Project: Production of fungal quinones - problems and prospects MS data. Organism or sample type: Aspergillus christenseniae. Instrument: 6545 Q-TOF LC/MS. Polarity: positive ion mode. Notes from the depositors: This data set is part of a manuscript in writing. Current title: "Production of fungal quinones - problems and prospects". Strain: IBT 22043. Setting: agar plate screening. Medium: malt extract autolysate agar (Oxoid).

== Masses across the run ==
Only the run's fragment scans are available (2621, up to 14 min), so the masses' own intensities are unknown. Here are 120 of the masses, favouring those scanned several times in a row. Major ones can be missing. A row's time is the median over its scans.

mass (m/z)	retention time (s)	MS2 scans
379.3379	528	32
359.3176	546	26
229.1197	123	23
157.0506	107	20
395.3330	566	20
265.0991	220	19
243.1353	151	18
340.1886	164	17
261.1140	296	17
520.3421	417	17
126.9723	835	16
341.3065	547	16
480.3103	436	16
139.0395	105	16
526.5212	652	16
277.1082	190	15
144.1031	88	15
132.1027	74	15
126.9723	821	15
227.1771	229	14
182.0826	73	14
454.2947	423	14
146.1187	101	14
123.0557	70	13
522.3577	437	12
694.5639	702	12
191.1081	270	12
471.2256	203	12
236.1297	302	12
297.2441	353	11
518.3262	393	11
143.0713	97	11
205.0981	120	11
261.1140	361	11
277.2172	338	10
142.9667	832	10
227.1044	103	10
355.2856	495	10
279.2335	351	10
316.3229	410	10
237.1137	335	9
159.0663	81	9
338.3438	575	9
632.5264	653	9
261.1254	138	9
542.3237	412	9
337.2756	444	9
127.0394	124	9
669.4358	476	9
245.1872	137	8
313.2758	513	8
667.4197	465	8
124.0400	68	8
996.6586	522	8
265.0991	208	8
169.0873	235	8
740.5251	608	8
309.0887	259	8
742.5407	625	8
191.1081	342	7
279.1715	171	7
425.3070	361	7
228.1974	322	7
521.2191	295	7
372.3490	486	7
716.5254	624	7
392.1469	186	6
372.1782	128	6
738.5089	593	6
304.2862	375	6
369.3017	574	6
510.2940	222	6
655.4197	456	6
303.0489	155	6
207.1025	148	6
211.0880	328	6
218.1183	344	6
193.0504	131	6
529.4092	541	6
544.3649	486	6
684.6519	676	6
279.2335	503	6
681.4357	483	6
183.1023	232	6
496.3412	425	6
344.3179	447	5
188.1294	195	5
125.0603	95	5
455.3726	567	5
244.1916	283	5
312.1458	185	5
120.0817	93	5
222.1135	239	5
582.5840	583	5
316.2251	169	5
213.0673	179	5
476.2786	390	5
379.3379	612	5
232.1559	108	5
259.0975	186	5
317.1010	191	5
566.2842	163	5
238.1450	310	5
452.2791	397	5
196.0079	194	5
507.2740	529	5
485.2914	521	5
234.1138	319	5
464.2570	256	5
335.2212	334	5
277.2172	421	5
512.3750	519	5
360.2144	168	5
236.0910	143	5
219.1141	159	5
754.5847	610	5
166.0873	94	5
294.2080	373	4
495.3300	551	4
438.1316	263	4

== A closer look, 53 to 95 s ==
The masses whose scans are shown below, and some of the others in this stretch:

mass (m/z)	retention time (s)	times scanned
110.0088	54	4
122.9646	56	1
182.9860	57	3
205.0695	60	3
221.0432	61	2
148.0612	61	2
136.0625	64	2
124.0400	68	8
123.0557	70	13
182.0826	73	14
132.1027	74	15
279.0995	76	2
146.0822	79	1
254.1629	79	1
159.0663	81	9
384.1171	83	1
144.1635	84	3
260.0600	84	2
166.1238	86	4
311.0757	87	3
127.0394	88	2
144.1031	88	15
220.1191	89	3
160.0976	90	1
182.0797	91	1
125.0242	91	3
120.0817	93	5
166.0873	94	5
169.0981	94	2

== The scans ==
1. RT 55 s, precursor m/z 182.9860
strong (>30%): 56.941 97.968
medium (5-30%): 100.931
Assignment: Probably not a sample metabolite as such: iron adduct ion, FeC5H7N2O2+.

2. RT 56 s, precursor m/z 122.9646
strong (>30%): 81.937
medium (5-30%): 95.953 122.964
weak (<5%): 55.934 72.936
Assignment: Reads as inorganic or metal-containing ion.

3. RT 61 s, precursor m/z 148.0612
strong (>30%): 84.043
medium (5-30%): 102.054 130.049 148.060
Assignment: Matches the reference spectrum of glutamic acid. Formula C5H9NO4, ion [M+H]+, structure NC(CCC(=O)O)C(=O)O. Belongs to Organic acids and derivatives > Carboxylic acids and derivatives.
Peaks: m/z 148.060 C5H10NO4+ precursor; m/z 130.049 C5H8NO3+ (loss of H2O); m/z 102.054 C4H8NO2+ (loss of CH2O2); m/z 84.043 C4H6NO+ (loss of CH2O2 + H2O)

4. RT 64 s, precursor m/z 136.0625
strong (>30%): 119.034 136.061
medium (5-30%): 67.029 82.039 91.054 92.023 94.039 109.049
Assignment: Composition C5H6N5+; not identified further. Likely class: Imidazopyrimidines.
Peaks: m/z 136.061 C5H6N5+ precursor; m/z 119.034 C5H3N4+ (loss of NH3); m/z 94.039 C4H4N3+ (loss of CH2N2); m/z 82.039 C3H4N3+ (loss of C2H2N2); m/z 67.029 C3H3N2+ (loss of C2H3N3)

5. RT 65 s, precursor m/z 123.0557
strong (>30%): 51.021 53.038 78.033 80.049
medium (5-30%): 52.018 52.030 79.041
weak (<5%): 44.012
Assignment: Putatively Nicotinamide (C6H6N2O, [M+H]+): N=C(O)c1cccnc1. Belongs to Organoheterocyclic compounds > Pyridines and derivatives.
Peaks: m/z 80.049 C5H6N+ (loss of HNCO); m/z 78.033 C5H4N+ (loss of CH3NO); m/z 53.038 C4H5+ (loss of C2H2N2O); m/z 52.018 C3H2N+ (loss of C3H5NO)

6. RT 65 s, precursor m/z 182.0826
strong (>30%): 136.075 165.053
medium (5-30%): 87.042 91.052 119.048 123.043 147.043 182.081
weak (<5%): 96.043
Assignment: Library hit: Tyrosine; C9H11NO3; [M+H]+; NC(Cc1ccc(O)cc1)C(=O)O. No standard was run, so an isomer is possible. Compound class: Organic acids and derivatives > Carboxylic acids and derivatives.
Peaks: m/z 182.081 C9H12NO3+ precursor; m/z 165.053 C9H9O3+ (loss of NH3); m/z 147.043 C9H7O2+ (loss of H2O + NH3); m/z 136.075 C8H10NO+ (loss of CH2O2); m/z 123.043 C7H7O2+ (loss of C2H5NO); m/z 119.048 C8H7O+ (loss of CH5NO2)

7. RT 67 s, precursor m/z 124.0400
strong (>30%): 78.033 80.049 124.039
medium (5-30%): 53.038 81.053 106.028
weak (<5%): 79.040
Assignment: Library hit: nicotinic acid; C6H5NO2; [M+H]+; O=C(O)c1cccnc1. Compound class: Organoheterocyclic compounds / Pyridines and derivatives.
Peaks: m/z 124.039 C6H6NO2+ precursor; m/z 106.028 C6H4NO+ (loss of H2O); m/z 80.049 C5H6N+ (loss of CO2); m/z 78.033 C5H4N+ (loss of CH2O2); m/z 53.038 C4H5+ (loss of C2HNO2)

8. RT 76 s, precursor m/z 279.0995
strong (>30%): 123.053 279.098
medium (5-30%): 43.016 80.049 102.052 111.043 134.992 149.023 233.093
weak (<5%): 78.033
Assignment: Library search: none. Formula: undetermined. Small ions: 80.049 C5H6N+, 78.033 C5H4N+.

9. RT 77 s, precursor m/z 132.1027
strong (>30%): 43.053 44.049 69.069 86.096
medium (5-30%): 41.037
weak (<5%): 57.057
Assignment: Tentatively Isoleucine, CCC(C)C(N)C(=O)O or a related isomer (C6H13NO2, [M+H]+). Likely class: Carboxylic acids and derivatives.
Peaks: m/z 86.096 C5H12N+ (loss of CH2O2); m/z 69.069 C5H9+ (loss of CH5NO2); m/z 44.049 C2H6N+ (loss of C4H8O2); m/z 43.053 C3H7+ (loss of C3H7NO2); m/z 41.037 C3H5+ (loss of C3H9NO2)

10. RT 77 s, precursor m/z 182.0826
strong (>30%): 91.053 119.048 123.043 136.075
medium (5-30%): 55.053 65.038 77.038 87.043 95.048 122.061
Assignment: [M+H]+, C9H11NO3, NC(Cc1ccc(O)cc1)C(=O)O, Tyrosine [level 2]. Compound class: Organic acids and derivatives / Carboxylic acids and derivatives.
Peaks: m/z 136.075 C8H10NO+ tyrosine immonium; m/z 123.043 C7H7O2+ (loss of C2H5NO); m/z 119.048 C8H7O+ (loss of CH5NO2); m/z 95.048 C6H7O+ (piece *c1ccc(O)cc1); m/z 91.053 C7H7+ benzyl/tropylium; m/z 77.038 C6H5+ phenyl

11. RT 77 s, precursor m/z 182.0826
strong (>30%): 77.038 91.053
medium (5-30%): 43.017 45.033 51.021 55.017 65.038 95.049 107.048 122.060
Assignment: Level 3: C9H11NO3 | [M+H]+ | Tyrosine or isomer | c1(O)ccc(CC(N)C(=O)O)cc1. Compound class: Organic acids and derivatives > Carboxylic acids and derivatives.
Peaks: m/z 107.048 C7H7O+ (loss of C2H5NO2); m/z 95.049 C6H7O+ (loss of C3H5NO2); m/z 91.053 C7H7+ (loss of C2H5NO3); m/z 77.038 C6H5+ (loss of C3H7NO3); m/z 65.038 C5H5+ (loss of C4H7NO3)

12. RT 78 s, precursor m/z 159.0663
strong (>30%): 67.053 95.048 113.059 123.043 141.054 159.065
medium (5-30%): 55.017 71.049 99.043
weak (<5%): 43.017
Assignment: Composition C7H11O4+; not identified further.
Peaks: m/z 159.065 C7H11O4+ precursor; m/z 141.054 C7H9O3+ (loss of H2O); m/z 123.043 C7H7O2+ (loss of 2 H2O); m/z 113.059 C6H9O2+ (loss of CH2O2); m/z 99.043 C5H7O2+ (loss of C2H4O2); m/z 95.048 C6H7O+ (loss of CH2O2 + H2O); m/z 71.049 C4H7O+ (loss of C3H4O3); m/z 67.053 C5H7+ (loss of C2H4O4); m/z 55.017 C3H3O+ (loss of C4H8O3)

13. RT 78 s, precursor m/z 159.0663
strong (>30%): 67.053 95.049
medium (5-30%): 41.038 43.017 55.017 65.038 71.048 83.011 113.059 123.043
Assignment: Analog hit: Suberic acid | O=C(O)CCCCCCC(=O)O | [M+H]+ | delta -16.0313 | -CH4. So [M+H]+ of C7H10O4. The scaffold is a hypothesis.
Peaks: m/z 123.043 C7H7O2+ (loss of 2 H2O); m/z 113.059 C6H9O2+ (loss of CH2O2); m/z 95.049 C6H7O+ (loss of CH2O2 + H2O); m/z 83.011 C4H3O2+ (loss of C3H8O2); m/z 71.048 C4H7O+ (loss of C3H4O3); m/z 67.053 C5H7+ (loss of C2H4O4); m/z 55.017 C3H3O+ (loss of C4H8O3); m/z 41.038 C3H5+ (loss of C4H6O4)

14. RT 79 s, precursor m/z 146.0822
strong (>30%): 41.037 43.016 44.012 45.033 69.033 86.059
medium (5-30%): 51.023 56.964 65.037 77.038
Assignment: C6H12NO3+; most likely C6H11NO3 as [M+H]+. No structure assigned.
Peaks: m/z 86.059 C4H8NO+ (loss of C2H4O2); m/z 69.033 C4H5O+ (loss of C2H7NO2); m/z 51.023 C4H3+; m/z 45.033 C2H5O+ (loss of C4H7NO2); m/z 44.012 CH2NO+ (loss of C5H10O2); m/z 41.037 C3H5+ (loss of C3H7NO3)
Candidates for C6H11NO3 [M+H]+, with the chance of each: 4-acetamidobutanoate, CC(=O)NCCCC(=O)O 21%; other 79%

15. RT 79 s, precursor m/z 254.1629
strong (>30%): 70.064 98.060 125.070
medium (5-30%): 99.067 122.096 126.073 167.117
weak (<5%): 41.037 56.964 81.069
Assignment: Tentatively Verpacamide A, NC(N)=NCCCC1NC(=O)C2CCCN2C1=O or a related isomer (C11H19N5O2, [M+H]+). Likely class: Carboxylic acids and derivatives.
Peaks: m/z 167.117 C9H15N2O+ (loss of C2H5N3O); m/z 125.070 C6H9N2O+ (loss of C5H11N3O); m/z 122.096 C8H12N+ (loss of C3H8N4O2); m/z 98.060 C5H8NO+ (loss of C6H12N4O); m/z 81.069 C6H9+ (loss of C5H11N5O2); m/z 70.064 C4H8N+ (loss of C7H12N4O2)

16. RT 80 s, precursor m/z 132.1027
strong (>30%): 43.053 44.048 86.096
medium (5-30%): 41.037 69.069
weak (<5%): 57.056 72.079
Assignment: Tentatively Isoleucine, CCC(C)C(N)C(=O)O or a related isomer (C6H13NO2, [M+H]+). Likely class: Carboxylic acids and derivatives.
Peaks: m/z 86.096 C5H12N+ (loss of CH2O2); m/z 69.069 C5H9+ (loss of CH5NO2); m/z 44.048 C2H6N+ (loss of C4H8O2); m/z 43.053 C3H7+ (loss of C3H7NO2); m/z 41.037 C3H5+ (loss of C3H9NO2)

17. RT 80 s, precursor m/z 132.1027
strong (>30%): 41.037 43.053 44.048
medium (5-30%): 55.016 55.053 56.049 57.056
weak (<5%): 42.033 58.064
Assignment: C6H14NO2+; most likely C6H13NO2 as [M+H]+. No structure assigned. Likely class: Carboxylic acids and derivatives.
Peaks: m/z 58.064 C3H8N+ (loss of C3H6O2); m/z 56.049 C3H6N+ (loss of C3H8O2); m/z 55.053 C4H7+ (loss of C2H7NO2); m/z 44.048 C2H6N+ (loss of C4H8O2); m/z 43.053 C3H7+ (loss of C3H7NO2); m/z 41.037 C3H5+ (loss of C3H9NO2)
Candidates for C6H13NO2 [M+H]+, with the chance of each: Leucine, CC(C)CC(N)C(=O)O 40%; Isoleucine, CCC(C)C(N)C(=O)O 20%; other 40%

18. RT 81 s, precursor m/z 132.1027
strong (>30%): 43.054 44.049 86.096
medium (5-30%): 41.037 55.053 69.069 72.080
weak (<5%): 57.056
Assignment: Tentatively Isoleucine, CCC(C)C(N)C(=O)O or a related isomer (C6H13NO2, [M+H]+). Likely class: Carboxylic acids and derivatives.
Peaks: m/z 86.096 C5H12N+ (loss of CH2O2); m/z 72.080 C4H10N+ (loss of C2H4O2); m/z 69.069 C5H9+ (loss of CH5NO2); m/z 55.053 C4H7+ (loss of C2H7NO2); m/z 44.049 C2H6N+ (loss of C4H8O2); m/z 43.054 C3H7+ (loss of C3H7NO2); m/z 41.037 C3H5+ (loss of C3H9NO2)

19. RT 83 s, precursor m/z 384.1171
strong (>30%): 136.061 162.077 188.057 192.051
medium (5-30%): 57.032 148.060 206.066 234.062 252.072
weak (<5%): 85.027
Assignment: Neutral formula C14H17N5O8 ([M+H]+); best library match S-N6-succinyladenosine, SMILES C(CC(=O)O)(Nc1ncnc2c1ncn2C1OC(CO)C(O)C1O)C(=O)O. Class: Nucleosides, nucleotides, and analogues / Purine nucleosides.
Peaks: m/z 206.066 C8H8N5O2+ (loss of C6H10O6); m/z 192.051 C7H6N5O2+ (loss of C7H12O6); m/z 188.057 C10H8N2O2+•; m/z 162.077 C9H10N2O+•; m/z 136.061 C5H6N5+ protonated adenine; m/z 85.027 C4H5O2+

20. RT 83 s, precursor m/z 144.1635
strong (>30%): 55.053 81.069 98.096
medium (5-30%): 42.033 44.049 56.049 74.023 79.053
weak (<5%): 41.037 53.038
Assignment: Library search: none. Formula: undetermined.

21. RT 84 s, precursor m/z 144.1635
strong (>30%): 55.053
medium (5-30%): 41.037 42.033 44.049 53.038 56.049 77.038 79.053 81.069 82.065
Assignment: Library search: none. Formula: undetermined.

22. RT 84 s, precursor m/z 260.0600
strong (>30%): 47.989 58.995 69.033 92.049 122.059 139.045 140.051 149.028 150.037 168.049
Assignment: Best ion formula, uncertain: C10H14NO5S+. A better scan would help confirm this.
Peaks: m/z 149.028 C8H7NS+•; m/z 122.059 C7H8NO+ (loss of C3H6O4S); m/z 92.049 C6H6N+ (loss of C4H8O5S); m/z 69.033 C4H5O+ (loss of C6H9NO4S); m/z 58.995 C2H3S+

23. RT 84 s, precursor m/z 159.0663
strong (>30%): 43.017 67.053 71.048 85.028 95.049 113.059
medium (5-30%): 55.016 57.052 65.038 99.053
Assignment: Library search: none. Formula: undetermined. Precursor loses CH2O2 to 113.059, CH2O2 + H2O to 95.049. Small ions: 85.028 C4H5O2+, 67.053 C5H7+, 65.038 C5H5+.

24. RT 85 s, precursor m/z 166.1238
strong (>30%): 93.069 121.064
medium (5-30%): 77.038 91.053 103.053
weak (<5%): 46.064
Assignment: Composition C10H16NO+; not identified further.
Peaks: m/z 121.064 C8H9O+ (loss of C2H7N); m/z 103.053 C8H7+; m/z 93.069 C7H9+ (loss of C3H7NO); m/z 91.053 C7H7+ (loss of C3H9NO); m/z 77.038 C6H5+ (loss of C4H11NO)

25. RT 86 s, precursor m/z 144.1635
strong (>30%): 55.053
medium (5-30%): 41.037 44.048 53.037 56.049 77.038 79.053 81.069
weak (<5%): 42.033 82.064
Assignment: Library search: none. Formula: undetermined.

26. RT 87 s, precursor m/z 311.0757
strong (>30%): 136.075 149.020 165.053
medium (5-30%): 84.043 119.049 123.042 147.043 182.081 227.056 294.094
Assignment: Best ion formula, uncertain: C12H16NaO8+.

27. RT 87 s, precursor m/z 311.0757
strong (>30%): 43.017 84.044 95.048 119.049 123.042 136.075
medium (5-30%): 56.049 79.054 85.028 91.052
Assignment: C12H16NaO8+; most likely C12H16O8 as [M+Na]+. No structure assigned. Likely class: Organooxygen compounds. A better scan would help confirm this.
Peaks: m/z 123.042 C7H7O2+ (loss of C5H9NaO6); m/z 119.049 C8H7O+ (loss of C4H9NaO7); m/z 95.048 C6H7O+; m/z 85.028 C4H5O2+; m/z 79.054 C6H7+; m/z 43.017 C2H3O+

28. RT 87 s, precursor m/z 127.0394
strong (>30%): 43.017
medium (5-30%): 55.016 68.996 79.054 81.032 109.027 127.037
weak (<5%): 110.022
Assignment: Best ion formula, uncertain: C6H7O3+.
Peaks: m/z 127.037 C6H7O3+ precursor; m/z 109.027 C6H5O2+ (loss of H2O); m/z 81.032 C5H5O+ (loss of CH2O2); m/z 68.996 C3HO2+ (loss of C3H6O); m/z 43.017 C2H3O+ (loss of C4H4O2)

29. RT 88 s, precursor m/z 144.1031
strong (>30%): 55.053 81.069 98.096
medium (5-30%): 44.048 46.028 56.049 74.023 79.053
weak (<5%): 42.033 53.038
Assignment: Composition C7H14NO2+; not identified further. Likely class: Carboxylic acids and derivatives.
Peaks: m/z 98.096 C6H12N+ (loss of CH2O2); m/z 81.069 C6H9+ (loss of CH5NO2); m/z 79.053 C6H7+; m/z 74.023 C2H4NO2+ (loss of C5H10); m/z 56.049 C3H6N+ (loss of C4H8O2); m/z 55.053 C4H7+ (loss of C3H7NO2); m/z 46.028 CH4NO+ (loss of C6H10O); m/z 44.048 C2H6N+ (loss of C5H8O2); m/z 42.033 C2H4N+ (loss of C5H10O2)

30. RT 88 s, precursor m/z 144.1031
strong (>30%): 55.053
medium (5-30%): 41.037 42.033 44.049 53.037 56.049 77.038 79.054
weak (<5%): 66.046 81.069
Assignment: Composition C7H14NO2+; not identified further.
Peaks: m/z 79.054 C6H7+; m/z 77.038 C6H5+; m/z 56.049 C3H6N+ (loss of C4H8O2); m/z 55.053 C4H7+ (loss of C3H7NO2); m/z 53.037 C4H5+ (loss of C3H9NO2); m/z 44.049 C2H6N+ (loss of C5H8O2); m/z 42.033 C2H4N+ (loss of C5H10O2); m/z 41.037 C3H5+ (loss of C4H9NO2)

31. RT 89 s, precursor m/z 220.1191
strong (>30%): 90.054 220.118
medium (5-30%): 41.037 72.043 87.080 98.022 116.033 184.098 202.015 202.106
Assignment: Level 3: C9H17NO5 | [M+H]+ | pantothenic acid or isomer | CC(C)(CO)C(O)C(=O)NCCC(=O)O. Belongs to Organic oxygen compounds / Organooxygen compounds.
Peaks: m/z 220.118 C9H18NO5+ precursor; m/z 202.106 C9H16NO4+ (loss of H2O); m/z 116.033 C4H6NO3+ (loss of C5H12O2); m/z 90.054 C3H8NO2+ (loss of C6H10O3); m/z 87.080 C5H11O+ (loss of C4H7NO4); m/z 72.043 C3H6NO+ (loss of C6H12O4)

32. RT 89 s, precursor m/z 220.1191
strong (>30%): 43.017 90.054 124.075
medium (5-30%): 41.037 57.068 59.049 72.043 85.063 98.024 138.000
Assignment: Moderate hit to pantothenic acid, CC(C)(CO)C(O)C(=O)NCCC(=O)O; C9H17NO5 as [M+H]+. The formula is firmer than the structure. Belongs to Organooxygen compounds.
Peaks: m/z 124.075 C7H10NO+; m/z 98.024 C4H4NO2+; m/z 90.054 C3H8NO2+ (loss of C6H10O3); m/z 72.043 C3H6NO+ (loss of C6H12O4); m/z 59.049 C3H7O+ (loss of C6H11NO4); m/z 43.017 C2H3O+ (loss of C7H15NO4); m/z 41.037 C3H5+ (loss of C6H13NO5)

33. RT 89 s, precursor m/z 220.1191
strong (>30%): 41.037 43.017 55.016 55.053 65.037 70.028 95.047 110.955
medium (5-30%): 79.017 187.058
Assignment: Tentatively pantothenic acid, CC(C)(CO)C(O)C(=O)NCCC(=O)O (C9H17NO5, [M+H]+).
Peaks: m/z 79.017 C5H3O+; m/z 70.028 C3H4NO+ (loss of C6H14O4); m/z 65.037 C5H5+; m/z 55.053 C4H7+ (loss of C5H11NO5); m/z 43.017 C2H3O+ (loss of C7H15NO4)
Candidates for C9H17NO5 [M+H]+, with the chance of each: pantothenic acid, CC(C)(CO)C(O)C(=O)NCCC(=O)O 56%; other 44%

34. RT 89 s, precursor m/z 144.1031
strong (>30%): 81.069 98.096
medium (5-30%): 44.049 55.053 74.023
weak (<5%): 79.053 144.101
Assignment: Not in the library, but it fragments like cycloleucine (NC1(C(=O)O)CCCC1) offset by +14.0157 = +CH2. Ion C7H14NO2+, neutral C7H13NO2. Reads as one more CH2 (methylated form or homolog). The formula is firmer than the structure.
Peaks: m/z 144.101 C7H14NO2+ precursor; m/z 98.096 C6H12N+ (loss of CH2O2); m/z 81.069 C6H9+ (loss of CH5NO2); m/z 79.053 C6H7+; m/z 55.053 C4H7+ (loss of C3H7NO2)

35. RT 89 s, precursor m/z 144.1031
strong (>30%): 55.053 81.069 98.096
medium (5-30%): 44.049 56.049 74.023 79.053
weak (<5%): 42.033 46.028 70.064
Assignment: Composition C7H14NO2+; not identified further. Likely class: Carboxylic acids and derivatives.
Peaks: m/z 98.096 C6H12N+ (loss of CH2O2); m/z 81.069 C6H9+ (loss of CH5NO2); m/z 79.053 C6H7+; m/z 74.023 C2H4NO2+ (loss of C5H10); m/z 56.049 C3H6N+ (loss of C4H8O2); m/z 55.053 C4H7+ (loss of C3H7NO2); m/z 44.049 C2H6N+ (loss of C5H8O2); m/z 42.033 C2H4N+ (loss of C5H10O2)

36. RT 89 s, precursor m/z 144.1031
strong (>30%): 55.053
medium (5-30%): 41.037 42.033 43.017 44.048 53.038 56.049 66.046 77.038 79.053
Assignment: Composition C7H14NO2+; not identified further.
Peaks: m/z 79.053 C6H7+; m/z 77.038 C6H5+; m/z 56.049 C3H6N+ (loss of C4H8O2); m/z 55.053 C4H7+ (loss of C3H7NO2); m/z 53.038 C4H5+ (loss of C3H9NO2); m/z 44.048 C2H6N+ (loss of C5H8O2); m/z 43.017 C2H3O+ (loss of C5H11NO); m/z 42.033 C2H4N+ (loss of C5H10O2); m/z 41.037 C3H5+ (loss of C4H9NO2)

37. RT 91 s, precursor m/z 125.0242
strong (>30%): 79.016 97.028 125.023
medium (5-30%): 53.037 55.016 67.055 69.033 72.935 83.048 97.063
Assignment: C6H5O3+; most likely C6H4O3 as [M+H]+. No structure assigned.
Peaks: m/z 125.023 C6H5O3+ precursor; m/z 97.028 C5H5O2+ (loss of CO); m/z 79.016 C5H3O+ (loss of CH2O2); m/z 69.033 C4H5O+ (loss of C2O2); m/z 53.037 C4H5+ (loss of C2O3)
Candidates for C6H4O3 [M+H]+, with the chance of each: 2,5-Furandicarboxaldehyde, O=Cc1ccc(C=O)o1 12%; 6-oxopyran-3-carbaldehyde, O=Cc1ccc(=O)oc1 4%; 2-(5-oxofuran-2-ylidene)acetaldehyde, O=CC=C1C=CC(=O)O1 4%; 7,8-dioxabicyclo[4.2.0]octa-1,3,5-trien-2-ol, Oc1cccc2ooc12 3%; other 77%

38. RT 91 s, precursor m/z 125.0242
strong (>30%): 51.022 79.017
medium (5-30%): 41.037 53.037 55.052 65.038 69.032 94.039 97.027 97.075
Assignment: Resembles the [M+H]+ spectrum of 4-hydroxybenzaldehyde (O=Cc1ccc(O)cc1, m/z 123.0441); the precursor differs by +O -CH2. So [M+H]+ of C6H4O3. Treat the relationship as a lead only.
Peaks: m/z 97.027 C5H5O2+ (loss of CO); m/z 79.017 C5H3O+ (loss of CH2O2); m/z 53.037 C4H5+ (loss of C2O3); m/z 51.022 C4H3+ (loss of C2H2O3); m/z 41.037 C3H5+ (loss of C3O3)

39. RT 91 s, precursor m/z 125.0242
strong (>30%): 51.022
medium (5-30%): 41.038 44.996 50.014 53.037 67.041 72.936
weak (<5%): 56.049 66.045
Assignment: Composition C6H5O3+; not identified further.
Peaks: m/z 53.037 C4H5+ (loss of C2O3); m/z 51.022 C4H3+ (loss of C2H2O3); m/z 44.996 CHO2+ (loss of C5H4O); m/z 41.038 C3H5+ (loss of C3O3)
Candidates, with the chance of each: oxepine-2,7-dione, O=c1ccccc(=O)o1 as [M+H]+ 36%; 1H-furo[3,4-c]furan-3-one, O=C1OCc2cocc21 as [M+H]+ 8%; 2-oxopyran-4-carbaldehyde, O=Cc1ccoc(=O)c1 as [M+H]+ 6%; pyrylium-2-carboxylic acid, O=C(O)c1cccc[o+]1 as [M]+ 5%; other 45%

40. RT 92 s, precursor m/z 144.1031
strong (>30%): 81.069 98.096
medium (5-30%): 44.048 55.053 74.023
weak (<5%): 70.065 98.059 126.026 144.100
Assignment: Composition C7H14NO2+; not identified further. Likely class: Carboxylic acids and derivatives.
Peaks: m/z 144.100 C7H14NO2+ precursor; m/z 98.096 C6H12N+ (loss of CH2O2); m/z 81.069 C6H9+ (loss of CH5NO2); m/z 74.023 C2H4NO2+ (loss of C5H10); m/z 55.053 C4H7+ (loss of C3H7NO2); m/z 44.048 C2H6N+ (loss of C5H8O2)

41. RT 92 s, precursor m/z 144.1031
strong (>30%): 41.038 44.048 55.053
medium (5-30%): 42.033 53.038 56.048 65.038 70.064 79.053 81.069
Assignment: Composition C7H14NO2+; not identified further.
Peaks: m/z 81.069 C6H9+ (loss of CH5NO2); m/z 79.053 C6H7+; m/z 70.064 C4H8N+ (loss of C3H6O2); m/z 65.038 C5H5+; m/z 56.048 C3H6N+ (loss of C4H8O2); m/z 55.053 C4H7+ (loss of C3H7NO2); m/z 53.038 C4H5+ (loss of C3H9NO2); m/z 44.048 C2H6N+ (loss of C5H8O2); m/z 42.033 C2H4N+ (loss of C5H10O2); m/z 41.038 C3H5+ (loss of C4H9NO2)

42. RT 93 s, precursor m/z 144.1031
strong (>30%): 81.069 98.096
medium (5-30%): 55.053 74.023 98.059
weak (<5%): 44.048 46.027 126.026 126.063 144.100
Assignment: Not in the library, but it fragments like cycloleucine (NC1(C(=O)O)CCCC1) offset by +14.0157 = +CH2. Ion C7H14NO2+, neutral C7H13NO2. Treat the relationship as a lead only.
Peaks: m/z 144.100 C7H14NO2+ precursor; m/z 98.096 C6H12N+ (loss of CH2O2); m/z 98.059 C5H8NO+ (loss of C2H6O); m/z 81.069 C6H9+ (loss of CH5NO2); m/z 55.053 C4H7+ (loss of C3H7NO2)

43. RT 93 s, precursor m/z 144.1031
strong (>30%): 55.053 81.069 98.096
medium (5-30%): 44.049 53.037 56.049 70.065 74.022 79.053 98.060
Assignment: Composition C7H14NO2+; not identified further. Likely class: Carboxylic acids and derivatives.
Peaks: m/z 98.096 C6H12N+ (loss of CH2O2); m/z 98.060 C5H8NO+ (loss of C2H6O); m/z 81.069 C6H9+ (loss of CH5NO2); m/z 79.053 C6H7+; m/z 74.022 C2H4NO2+ (loss of C5H10); m/z 70.065 C4H8N+ (loss of C3H6O2); m/z 56.049 C3H6N+ (loss of C4H8O2); m/z 55.053 C4H7+ (loss of C3H7NO2); m/z 53.037 C4H5+ (loss of C3H9NO2); m/z 44.049 C2H6N+ (loss of C5H8O2)

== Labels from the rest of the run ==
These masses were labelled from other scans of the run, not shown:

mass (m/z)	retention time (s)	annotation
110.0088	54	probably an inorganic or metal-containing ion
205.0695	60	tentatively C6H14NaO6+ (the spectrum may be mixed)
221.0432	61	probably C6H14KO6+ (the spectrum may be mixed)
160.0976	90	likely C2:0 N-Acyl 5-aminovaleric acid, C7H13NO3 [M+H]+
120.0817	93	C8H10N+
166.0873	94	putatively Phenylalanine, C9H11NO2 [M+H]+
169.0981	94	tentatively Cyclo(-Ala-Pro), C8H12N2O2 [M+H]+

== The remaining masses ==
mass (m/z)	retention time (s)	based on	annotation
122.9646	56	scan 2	probably an inorganic or metal-containing ion
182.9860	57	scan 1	probably an iron adduct ion
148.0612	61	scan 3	putatively glutamic acid, C5H9NO4 [M+H]+
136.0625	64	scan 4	C5H6N5+
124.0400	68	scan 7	putatively nicotinic acid, C6H5NO2 [M+H]+
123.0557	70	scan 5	putatively Nicotinamide, C6H6N2O [M+H]+
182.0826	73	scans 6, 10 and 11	putatively Tyrosine, C9H11NO3 [M+H]+
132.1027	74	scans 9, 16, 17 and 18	tentatively Isoleucine or an isomer, C6H13NO2 [M+H]+
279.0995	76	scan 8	unknown
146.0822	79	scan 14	probably C6H11NO3 [M+H]+
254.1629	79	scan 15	tentatively Verpacamide A or an isomer, C11H19N5O2 [M+H]+
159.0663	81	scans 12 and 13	probably C7H10O4 [M+H]+
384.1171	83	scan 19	putatively S-N6-succinyladenosine, C14H17N5O8 [M+H]+
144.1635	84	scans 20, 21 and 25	unknown
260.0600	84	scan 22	tentatively C10H14NO5S+
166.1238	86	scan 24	C10H16NO+
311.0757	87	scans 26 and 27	probably C12H16O8 [M+Na]+
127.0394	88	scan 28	tentatively C6H7O3+
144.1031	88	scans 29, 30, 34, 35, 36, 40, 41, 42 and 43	C7H14NO2+
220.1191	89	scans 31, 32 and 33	tentatively pantothenic acid or an isomer, C9H17NO5 [M+H]+
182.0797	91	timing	probably [M+Na]+ of the molecule that gives 160.0976 (likely C2:0 N-Acyl 5-aminovaleric acid)
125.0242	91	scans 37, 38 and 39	probably C6H4O3 [M+H]+

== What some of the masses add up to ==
- At 90 s, 2 masses probably come from one molecule, likely C2:0 N-Acyl 5-aminovaleric acid (C7H13NO3): 160.0976 [M+H]+ and 182.0797 [M+Na]+.